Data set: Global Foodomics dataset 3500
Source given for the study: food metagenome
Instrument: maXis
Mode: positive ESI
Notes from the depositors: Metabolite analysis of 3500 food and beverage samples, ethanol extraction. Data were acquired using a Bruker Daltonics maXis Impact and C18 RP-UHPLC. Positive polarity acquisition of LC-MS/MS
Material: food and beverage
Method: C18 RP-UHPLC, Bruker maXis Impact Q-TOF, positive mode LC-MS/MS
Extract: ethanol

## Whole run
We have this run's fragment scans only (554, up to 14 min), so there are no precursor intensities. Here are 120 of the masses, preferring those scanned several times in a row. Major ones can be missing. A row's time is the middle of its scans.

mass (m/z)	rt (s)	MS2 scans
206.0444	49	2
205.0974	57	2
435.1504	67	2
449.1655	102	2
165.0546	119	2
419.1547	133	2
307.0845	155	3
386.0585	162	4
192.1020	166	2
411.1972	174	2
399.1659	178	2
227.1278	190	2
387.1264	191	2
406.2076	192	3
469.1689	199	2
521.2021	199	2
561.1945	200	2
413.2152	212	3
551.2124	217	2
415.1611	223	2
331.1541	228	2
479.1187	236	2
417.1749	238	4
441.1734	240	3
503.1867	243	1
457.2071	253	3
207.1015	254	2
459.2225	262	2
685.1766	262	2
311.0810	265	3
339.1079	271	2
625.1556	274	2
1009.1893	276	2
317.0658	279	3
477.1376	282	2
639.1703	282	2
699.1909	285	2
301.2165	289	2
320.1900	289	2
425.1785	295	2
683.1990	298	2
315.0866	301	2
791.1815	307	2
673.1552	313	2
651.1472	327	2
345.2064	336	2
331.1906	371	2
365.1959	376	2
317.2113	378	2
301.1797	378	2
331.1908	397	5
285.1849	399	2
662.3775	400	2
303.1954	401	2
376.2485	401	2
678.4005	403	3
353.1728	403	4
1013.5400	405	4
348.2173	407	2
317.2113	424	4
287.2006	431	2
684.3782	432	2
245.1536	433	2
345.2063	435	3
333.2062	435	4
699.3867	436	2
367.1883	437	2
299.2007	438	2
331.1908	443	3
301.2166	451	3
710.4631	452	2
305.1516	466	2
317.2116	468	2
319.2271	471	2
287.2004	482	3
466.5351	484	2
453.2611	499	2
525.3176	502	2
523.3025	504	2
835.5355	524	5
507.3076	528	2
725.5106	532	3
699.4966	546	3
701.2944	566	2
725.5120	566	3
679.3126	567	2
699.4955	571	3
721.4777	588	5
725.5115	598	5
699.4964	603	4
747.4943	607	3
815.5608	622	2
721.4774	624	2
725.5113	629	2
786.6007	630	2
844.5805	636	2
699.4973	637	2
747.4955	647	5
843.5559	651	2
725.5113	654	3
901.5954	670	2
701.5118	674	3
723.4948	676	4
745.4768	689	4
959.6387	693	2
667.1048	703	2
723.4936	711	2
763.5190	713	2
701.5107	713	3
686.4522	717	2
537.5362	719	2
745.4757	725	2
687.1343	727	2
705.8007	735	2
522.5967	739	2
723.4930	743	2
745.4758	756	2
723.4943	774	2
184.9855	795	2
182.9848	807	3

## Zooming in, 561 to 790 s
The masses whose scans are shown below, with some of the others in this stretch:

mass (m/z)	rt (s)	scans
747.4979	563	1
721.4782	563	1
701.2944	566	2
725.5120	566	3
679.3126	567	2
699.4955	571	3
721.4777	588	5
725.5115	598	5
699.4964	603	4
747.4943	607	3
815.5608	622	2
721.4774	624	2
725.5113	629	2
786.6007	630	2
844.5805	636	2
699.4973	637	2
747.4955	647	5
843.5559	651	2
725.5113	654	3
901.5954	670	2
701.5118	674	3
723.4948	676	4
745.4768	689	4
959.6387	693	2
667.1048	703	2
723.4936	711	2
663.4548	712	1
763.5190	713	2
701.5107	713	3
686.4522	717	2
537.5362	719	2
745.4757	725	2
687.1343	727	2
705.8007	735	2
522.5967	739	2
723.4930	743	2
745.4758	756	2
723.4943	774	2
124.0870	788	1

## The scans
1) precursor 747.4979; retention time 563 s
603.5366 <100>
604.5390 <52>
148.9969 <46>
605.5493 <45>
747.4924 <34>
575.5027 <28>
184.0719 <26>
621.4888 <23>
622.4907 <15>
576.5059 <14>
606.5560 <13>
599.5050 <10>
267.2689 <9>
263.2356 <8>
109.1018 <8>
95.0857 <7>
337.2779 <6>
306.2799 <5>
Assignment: Low-mass fragments fit 109.1018 C8H13+, 95.0857 C7H11+.

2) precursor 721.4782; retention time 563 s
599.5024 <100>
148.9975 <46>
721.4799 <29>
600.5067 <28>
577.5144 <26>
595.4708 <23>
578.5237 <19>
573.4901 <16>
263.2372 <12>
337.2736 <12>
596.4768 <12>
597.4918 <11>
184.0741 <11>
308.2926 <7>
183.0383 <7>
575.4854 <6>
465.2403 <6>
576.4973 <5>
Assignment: Likely formula C39H71O8P ([M+Na]+, ion C39H71NaO8P+). (p = 0.84).
Annotated peaks: m/z 148.9975 C2H7NaO4P+ | m/z 263.2372 C18H31O+ | m/z 337.2736 C21H37O3+ | m/z 599.5024 C37H68NaO4+ | m/z 721.4799 C39H71NaO8P+ precursor

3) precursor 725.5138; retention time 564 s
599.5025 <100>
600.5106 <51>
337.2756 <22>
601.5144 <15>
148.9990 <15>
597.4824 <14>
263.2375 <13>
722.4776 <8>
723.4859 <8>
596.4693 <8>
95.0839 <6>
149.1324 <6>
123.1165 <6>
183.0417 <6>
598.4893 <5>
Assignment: Likely formula C41H73O8P ([M+H]+, ion C41H74O8P+). (p = 0.98).
Annotated peaks: m/z 123.1165 C9H15+ | m/z 148.9990 C4H6O4P+ | m/z 149.1324 C11H17+ | m/z 183.0417 C5H12O5P+ | m/z 263.2375 C18H31O+ | m/z 599.5025 C39H67O4+ | m/z 600.5106 C39H68O4+•

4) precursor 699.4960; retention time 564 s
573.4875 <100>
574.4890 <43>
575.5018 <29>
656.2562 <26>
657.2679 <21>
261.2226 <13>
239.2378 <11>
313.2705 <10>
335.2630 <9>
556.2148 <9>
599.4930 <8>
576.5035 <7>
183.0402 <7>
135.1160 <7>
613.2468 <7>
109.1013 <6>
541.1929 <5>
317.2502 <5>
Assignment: Tentative composition C39H72O8P+. Another ion of the same compound would help confirm this. (p = 0.77).
Annotated peaks: m/z 109.1013 C8H13+ | m/z 135.1160 C10H15+ | m/z 239.2378 C16H31O+ | m/z 573.4875 C37H65O4+ | m/z 575.5018 C37H67O4+

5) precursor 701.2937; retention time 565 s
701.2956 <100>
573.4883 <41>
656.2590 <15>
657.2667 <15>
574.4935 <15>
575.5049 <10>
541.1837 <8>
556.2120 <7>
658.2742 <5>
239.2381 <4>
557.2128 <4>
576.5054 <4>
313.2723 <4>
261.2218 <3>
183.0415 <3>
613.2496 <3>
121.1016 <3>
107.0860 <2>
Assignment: Tentative composition C39H42N4NaO7+. Another ion of the same compound would help confirm this.

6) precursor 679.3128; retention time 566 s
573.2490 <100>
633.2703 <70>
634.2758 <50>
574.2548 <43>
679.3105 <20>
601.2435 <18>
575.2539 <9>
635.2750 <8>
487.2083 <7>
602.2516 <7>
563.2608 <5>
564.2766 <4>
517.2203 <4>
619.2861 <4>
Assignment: Likely formula C39H42N4O7 ([M+H]+, ion C39H43N4O7+). (p = 0.70). Likely class: Tetrapyrroles and derivatives.
Annotated peaks: m/z 564.2766 C36H38NO5+ | m/z 573.2490 C35H33N4O4+ | m/z 601.2435 C36H33N4O5+ | m/z 633.2703 C37H37N4O6+ | m/z 679.3105 C39H43N4O7+ precursor

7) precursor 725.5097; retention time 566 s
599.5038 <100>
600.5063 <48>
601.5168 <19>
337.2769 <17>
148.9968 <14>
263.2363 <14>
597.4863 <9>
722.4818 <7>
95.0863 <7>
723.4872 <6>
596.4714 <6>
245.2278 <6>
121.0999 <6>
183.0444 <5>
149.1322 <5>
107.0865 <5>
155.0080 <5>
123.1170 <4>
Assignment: Likely CCCCCC=CCC=CCCCCCCCC(=O)OCC(COP(=O)(O)OCC)OC(=O)CCCCCCCC=CCC=CCCCCC or a close isomer (C41H73O8P, [M+H]+). This scan alone may not settle the call. (p = 0.81).
Annotated peaks: m/z 95.0863 C7H11+ | m/z 123.1170 C9H15+ | m/z 149.1322 C11H17+ | m/z 183.0444 C12H7O2+ | m/z 263.2363 C18H31O+ | m/z 599.5038 C39H67O4+ | m/z 601.5168 C39H69O4+
Structure candidates for C41H73O8P [M+H]+, most likely first: CCCCCC=CCC=CCCCCCCCC(=O)OCC(COP(=O)(O)OCC)OC(=O)CCCCCCCC=CCC=CCCCCC: 0.15 | CCC=CCC=CCC=CCCCCCC(=O)OC(COC(=O)CCCCCCCCCC=CCCCCCCCC)COP(=O)(O)OCC: 0.08 | CCCC=CCC=CCCCCCCCC(=O)OCC(COP(=O)(O)OCC)OC(=O)CCCCCCCCCC=CCC=CCCCCC: 0.05 | CCCCC=CCCCCCCCC(=O)OCC(COP(=O)(O)OCC)OC(=O)CCCCCCCCC=CCC=CCC=CCCCCC: 0.04 | CCCCC=CCC=CCCCCCCCC(=O)OCC(COP(=O)(O)OCC)OC(=O)CCCCCCCC=CCC=CCCCCCC: 0.04 | none of these: 0.64

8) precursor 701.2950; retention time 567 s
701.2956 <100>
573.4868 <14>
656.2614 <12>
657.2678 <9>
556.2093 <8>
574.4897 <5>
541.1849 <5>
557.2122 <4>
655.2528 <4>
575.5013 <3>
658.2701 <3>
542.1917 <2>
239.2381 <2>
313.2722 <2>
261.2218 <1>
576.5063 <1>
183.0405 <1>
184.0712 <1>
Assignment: Appears at about the same time as scan 6, and the two masses fit one molecule, C39H42N4O7, as [M+H]+ there and [M+Na]+ here. The ion is then C39H42N4NaO7+.

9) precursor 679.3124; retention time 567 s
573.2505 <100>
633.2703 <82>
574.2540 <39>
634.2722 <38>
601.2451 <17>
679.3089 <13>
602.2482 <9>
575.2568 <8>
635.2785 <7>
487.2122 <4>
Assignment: Likely formula C39H42N4O7 ([M+H]+, ion C39H43N4O7+). (p = 0.70). Likely class: Tetrapyrroles and derivatives.
Annotated peaks: m/z 573.2505 C35H33N4O4+ | m/z 601.2451 C36H33N4O5+ | m/z 633.2703 C37H37N4O6+ | m/z 679.3089 C39H43N4O7+ precursor

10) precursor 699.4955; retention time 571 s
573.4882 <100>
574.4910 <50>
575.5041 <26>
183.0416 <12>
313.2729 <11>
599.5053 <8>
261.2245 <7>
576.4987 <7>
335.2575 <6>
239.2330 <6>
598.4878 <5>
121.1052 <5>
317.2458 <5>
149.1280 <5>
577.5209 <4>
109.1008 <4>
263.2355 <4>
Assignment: [M+H]+ of C39H71O8P; a weak lead is CCC=CCC=CCC=CCCCCCCCC(=O)OC(COC(=O)CCCCCCCCCCCCCCC)COP(=O)(O)OCC or something close to it. (p = 0.67). Likely class: Glycerophospholipids.
Annotated peaks: m/z 109.1008 C8H13+ | m/z 183.0416 C5H12O5P+ | m/z 313.2729 C19H37O3+ | m/z 335.2575 C21H35O3+ | m/z 573.4882 C37H65O4+ | m/z 575.5041 C37H67O4+ | m/z 577.5209 C37H69O4+ | m/z 599.5053 C39H67O4+

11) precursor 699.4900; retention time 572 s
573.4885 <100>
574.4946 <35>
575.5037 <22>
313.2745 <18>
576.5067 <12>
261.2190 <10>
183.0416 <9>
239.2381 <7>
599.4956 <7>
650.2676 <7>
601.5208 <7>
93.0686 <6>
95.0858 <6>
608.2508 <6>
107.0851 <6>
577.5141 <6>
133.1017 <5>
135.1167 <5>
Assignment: Low-mass fragments fit 135.1167 C10H15+, 133.1017 C10H13+, 107.0851 C8H11+, 95.0858 C7H11+.

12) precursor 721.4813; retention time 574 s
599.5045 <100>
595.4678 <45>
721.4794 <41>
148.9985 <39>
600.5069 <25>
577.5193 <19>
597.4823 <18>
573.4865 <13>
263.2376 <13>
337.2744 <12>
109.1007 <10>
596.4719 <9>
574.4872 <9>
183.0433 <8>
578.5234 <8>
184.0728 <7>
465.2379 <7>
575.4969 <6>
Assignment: Tentative composition C39H71NaO8P+.

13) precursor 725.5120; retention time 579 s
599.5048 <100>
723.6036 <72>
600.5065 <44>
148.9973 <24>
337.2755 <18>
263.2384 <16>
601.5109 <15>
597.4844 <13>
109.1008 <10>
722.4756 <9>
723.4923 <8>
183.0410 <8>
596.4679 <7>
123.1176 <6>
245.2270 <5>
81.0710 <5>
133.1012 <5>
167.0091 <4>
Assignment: The ion is C41H74O8P+. This scan alone may not settle the call.

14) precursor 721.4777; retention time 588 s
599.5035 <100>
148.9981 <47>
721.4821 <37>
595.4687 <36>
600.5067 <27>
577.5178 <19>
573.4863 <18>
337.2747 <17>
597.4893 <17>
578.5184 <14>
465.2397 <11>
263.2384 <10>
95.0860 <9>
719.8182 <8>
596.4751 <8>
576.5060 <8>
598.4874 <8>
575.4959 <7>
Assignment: Tentative composition C39H71NaO8P+.

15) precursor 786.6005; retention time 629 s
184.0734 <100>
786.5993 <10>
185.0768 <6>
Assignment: phosphatidylcholine; PC 36:2; C44H84NO8P; [M+H]+. Only the total of carbons and double bonds is known.
Annotated peaks: m/z 184.0734 C5H15NO4P+ | m/z 786.5993 C44H85NO8P+ precursor

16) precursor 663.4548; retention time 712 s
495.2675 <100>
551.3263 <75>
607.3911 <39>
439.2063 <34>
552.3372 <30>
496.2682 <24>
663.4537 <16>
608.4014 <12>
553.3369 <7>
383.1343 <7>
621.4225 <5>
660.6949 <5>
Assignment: [M+H]+ of Tris(2,4-di-tert-butylphenyl)phosphate (C42H63O4P); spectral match. C(C)(C)(C)c1cc(C(C)(C)C)ccc1OP(=O)(Oc1ccc(C(C)(C)C)cc1C(C)(C)C)Oc1ccc(C(C)(C)C)cc1C(C)(C)C. Compound class: Organic acids and derivatives / Organic phosphoric acids and derivatives.
Annotated peaks: m/z 495.2675 C30H40O4P+ | m/z 552.3372 C34H49O4P+• | m/z 607.3911 C38H56O4P+ | m/z 663.4537 C42H64O4P+ precursor

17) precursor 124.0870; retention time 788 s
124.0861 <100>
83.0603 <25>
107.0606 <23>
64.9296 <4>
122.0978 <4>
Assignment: The ion is C6H10N3+. (p = 1.00).
Annotated peaks: m/z 83.0603 C4H7N2+ | m/z 107.0606 C6H7N2+ | m/z 124.0861 C6H10N3+ precursor

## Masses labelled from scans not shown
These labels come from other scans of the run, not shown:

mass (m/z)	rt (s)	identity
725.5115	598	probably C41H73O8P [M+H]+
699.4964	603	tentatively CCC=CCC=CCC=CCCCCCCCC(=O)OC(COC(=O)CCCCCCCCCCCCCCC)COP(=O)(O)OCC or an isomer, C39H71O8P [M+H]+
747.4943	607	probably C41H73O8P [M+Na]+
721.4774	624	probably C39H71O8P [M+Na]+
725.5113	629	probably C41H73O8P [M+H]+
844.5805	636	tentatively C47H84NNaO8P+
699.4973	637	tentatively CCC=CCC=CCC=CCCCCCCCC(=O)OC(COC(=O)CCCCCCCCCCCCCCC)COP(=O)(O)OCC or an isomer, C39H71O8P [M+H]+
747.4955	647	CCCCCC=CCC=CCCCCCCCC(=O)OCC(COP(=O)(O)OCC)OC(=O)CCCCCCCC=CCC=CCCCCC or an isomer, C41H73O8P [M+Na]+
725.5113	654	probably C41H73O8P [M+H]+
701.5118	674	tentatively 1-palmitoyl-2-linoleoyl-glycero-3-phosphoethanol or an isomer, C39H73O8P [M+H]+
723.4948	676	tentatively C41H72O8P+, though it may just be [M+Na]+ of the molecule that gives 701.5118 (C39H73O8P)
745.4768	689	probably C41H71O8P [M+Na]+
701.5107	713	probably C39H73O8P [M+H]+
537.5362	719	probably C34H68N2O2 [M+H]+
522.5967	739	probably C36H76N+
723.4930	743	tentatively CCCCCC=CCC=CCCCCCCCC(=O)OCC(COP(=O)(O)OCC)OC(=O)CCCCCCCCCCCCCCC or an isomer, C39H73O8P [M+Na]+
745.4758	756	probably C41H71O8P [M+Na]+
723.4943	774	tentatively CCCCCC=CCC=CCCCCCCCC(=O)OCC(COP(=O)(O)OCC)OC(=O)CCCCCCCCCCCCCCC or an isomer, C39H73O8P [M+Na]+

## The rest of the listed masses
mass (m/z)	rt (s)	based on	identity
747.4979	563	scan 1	unassigned
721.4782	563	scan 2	probably C39H71O8P [M+Na]+
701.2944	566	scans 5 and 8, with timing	probably [M+Na]+ of the molecule that gives 679.3126 (C39H42N4O7)
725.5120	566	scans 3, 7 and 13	likely CCCCCC=CCC=CCCCCCCCC(=O)OCC(COP(=O)(O)OCC)OC(=O)CCCCCCCC=CCC=CCCCCC or an isomer, C41H73O8P [M+H]+
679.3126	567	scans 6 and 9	probably C39H42N4O7 [M+H]+
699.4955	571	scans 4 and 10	tentatively CCC=CCC=CCC=CCCCCCCCC(=O)OC(COC(=O)CCCCCCCCCCCCCCC)COP(=O)(O)OCC or an isomer, C39H71O8P [M+H]+
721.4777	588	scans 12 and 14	tentatively C39H71NaO8P+
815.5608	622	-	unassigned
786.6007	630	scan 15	PC 36:2, C44H84NO8P [M+H]+
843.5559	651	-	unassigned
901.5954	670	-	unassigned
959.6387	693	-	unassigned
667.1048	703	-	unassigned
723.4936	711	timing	probably [M+Na]+ of the molecule that gives 701.5107 (C39H73O8P)
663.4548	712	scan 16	putatively Tris(2,4-di-tert-butylphenyl)phosphate, C42H63O4P [M+H]+, usually a lab contaminant
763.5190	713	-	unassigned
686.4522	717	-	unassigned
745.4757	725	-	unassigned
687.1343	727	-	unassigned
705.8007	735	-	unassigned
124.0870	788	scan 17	C6H10N3+

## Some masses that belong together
- At 567 s, 2 masses probably come from one molecule, C39H42N4O7: 679.3126 [M+H]+ and 701.2944 [M+Na]+.
- At 713 s, 2 masses probably come from one molecule, C39H73O8P: 701.5107 [M+H]+ and 723.4936 [M+Na]+.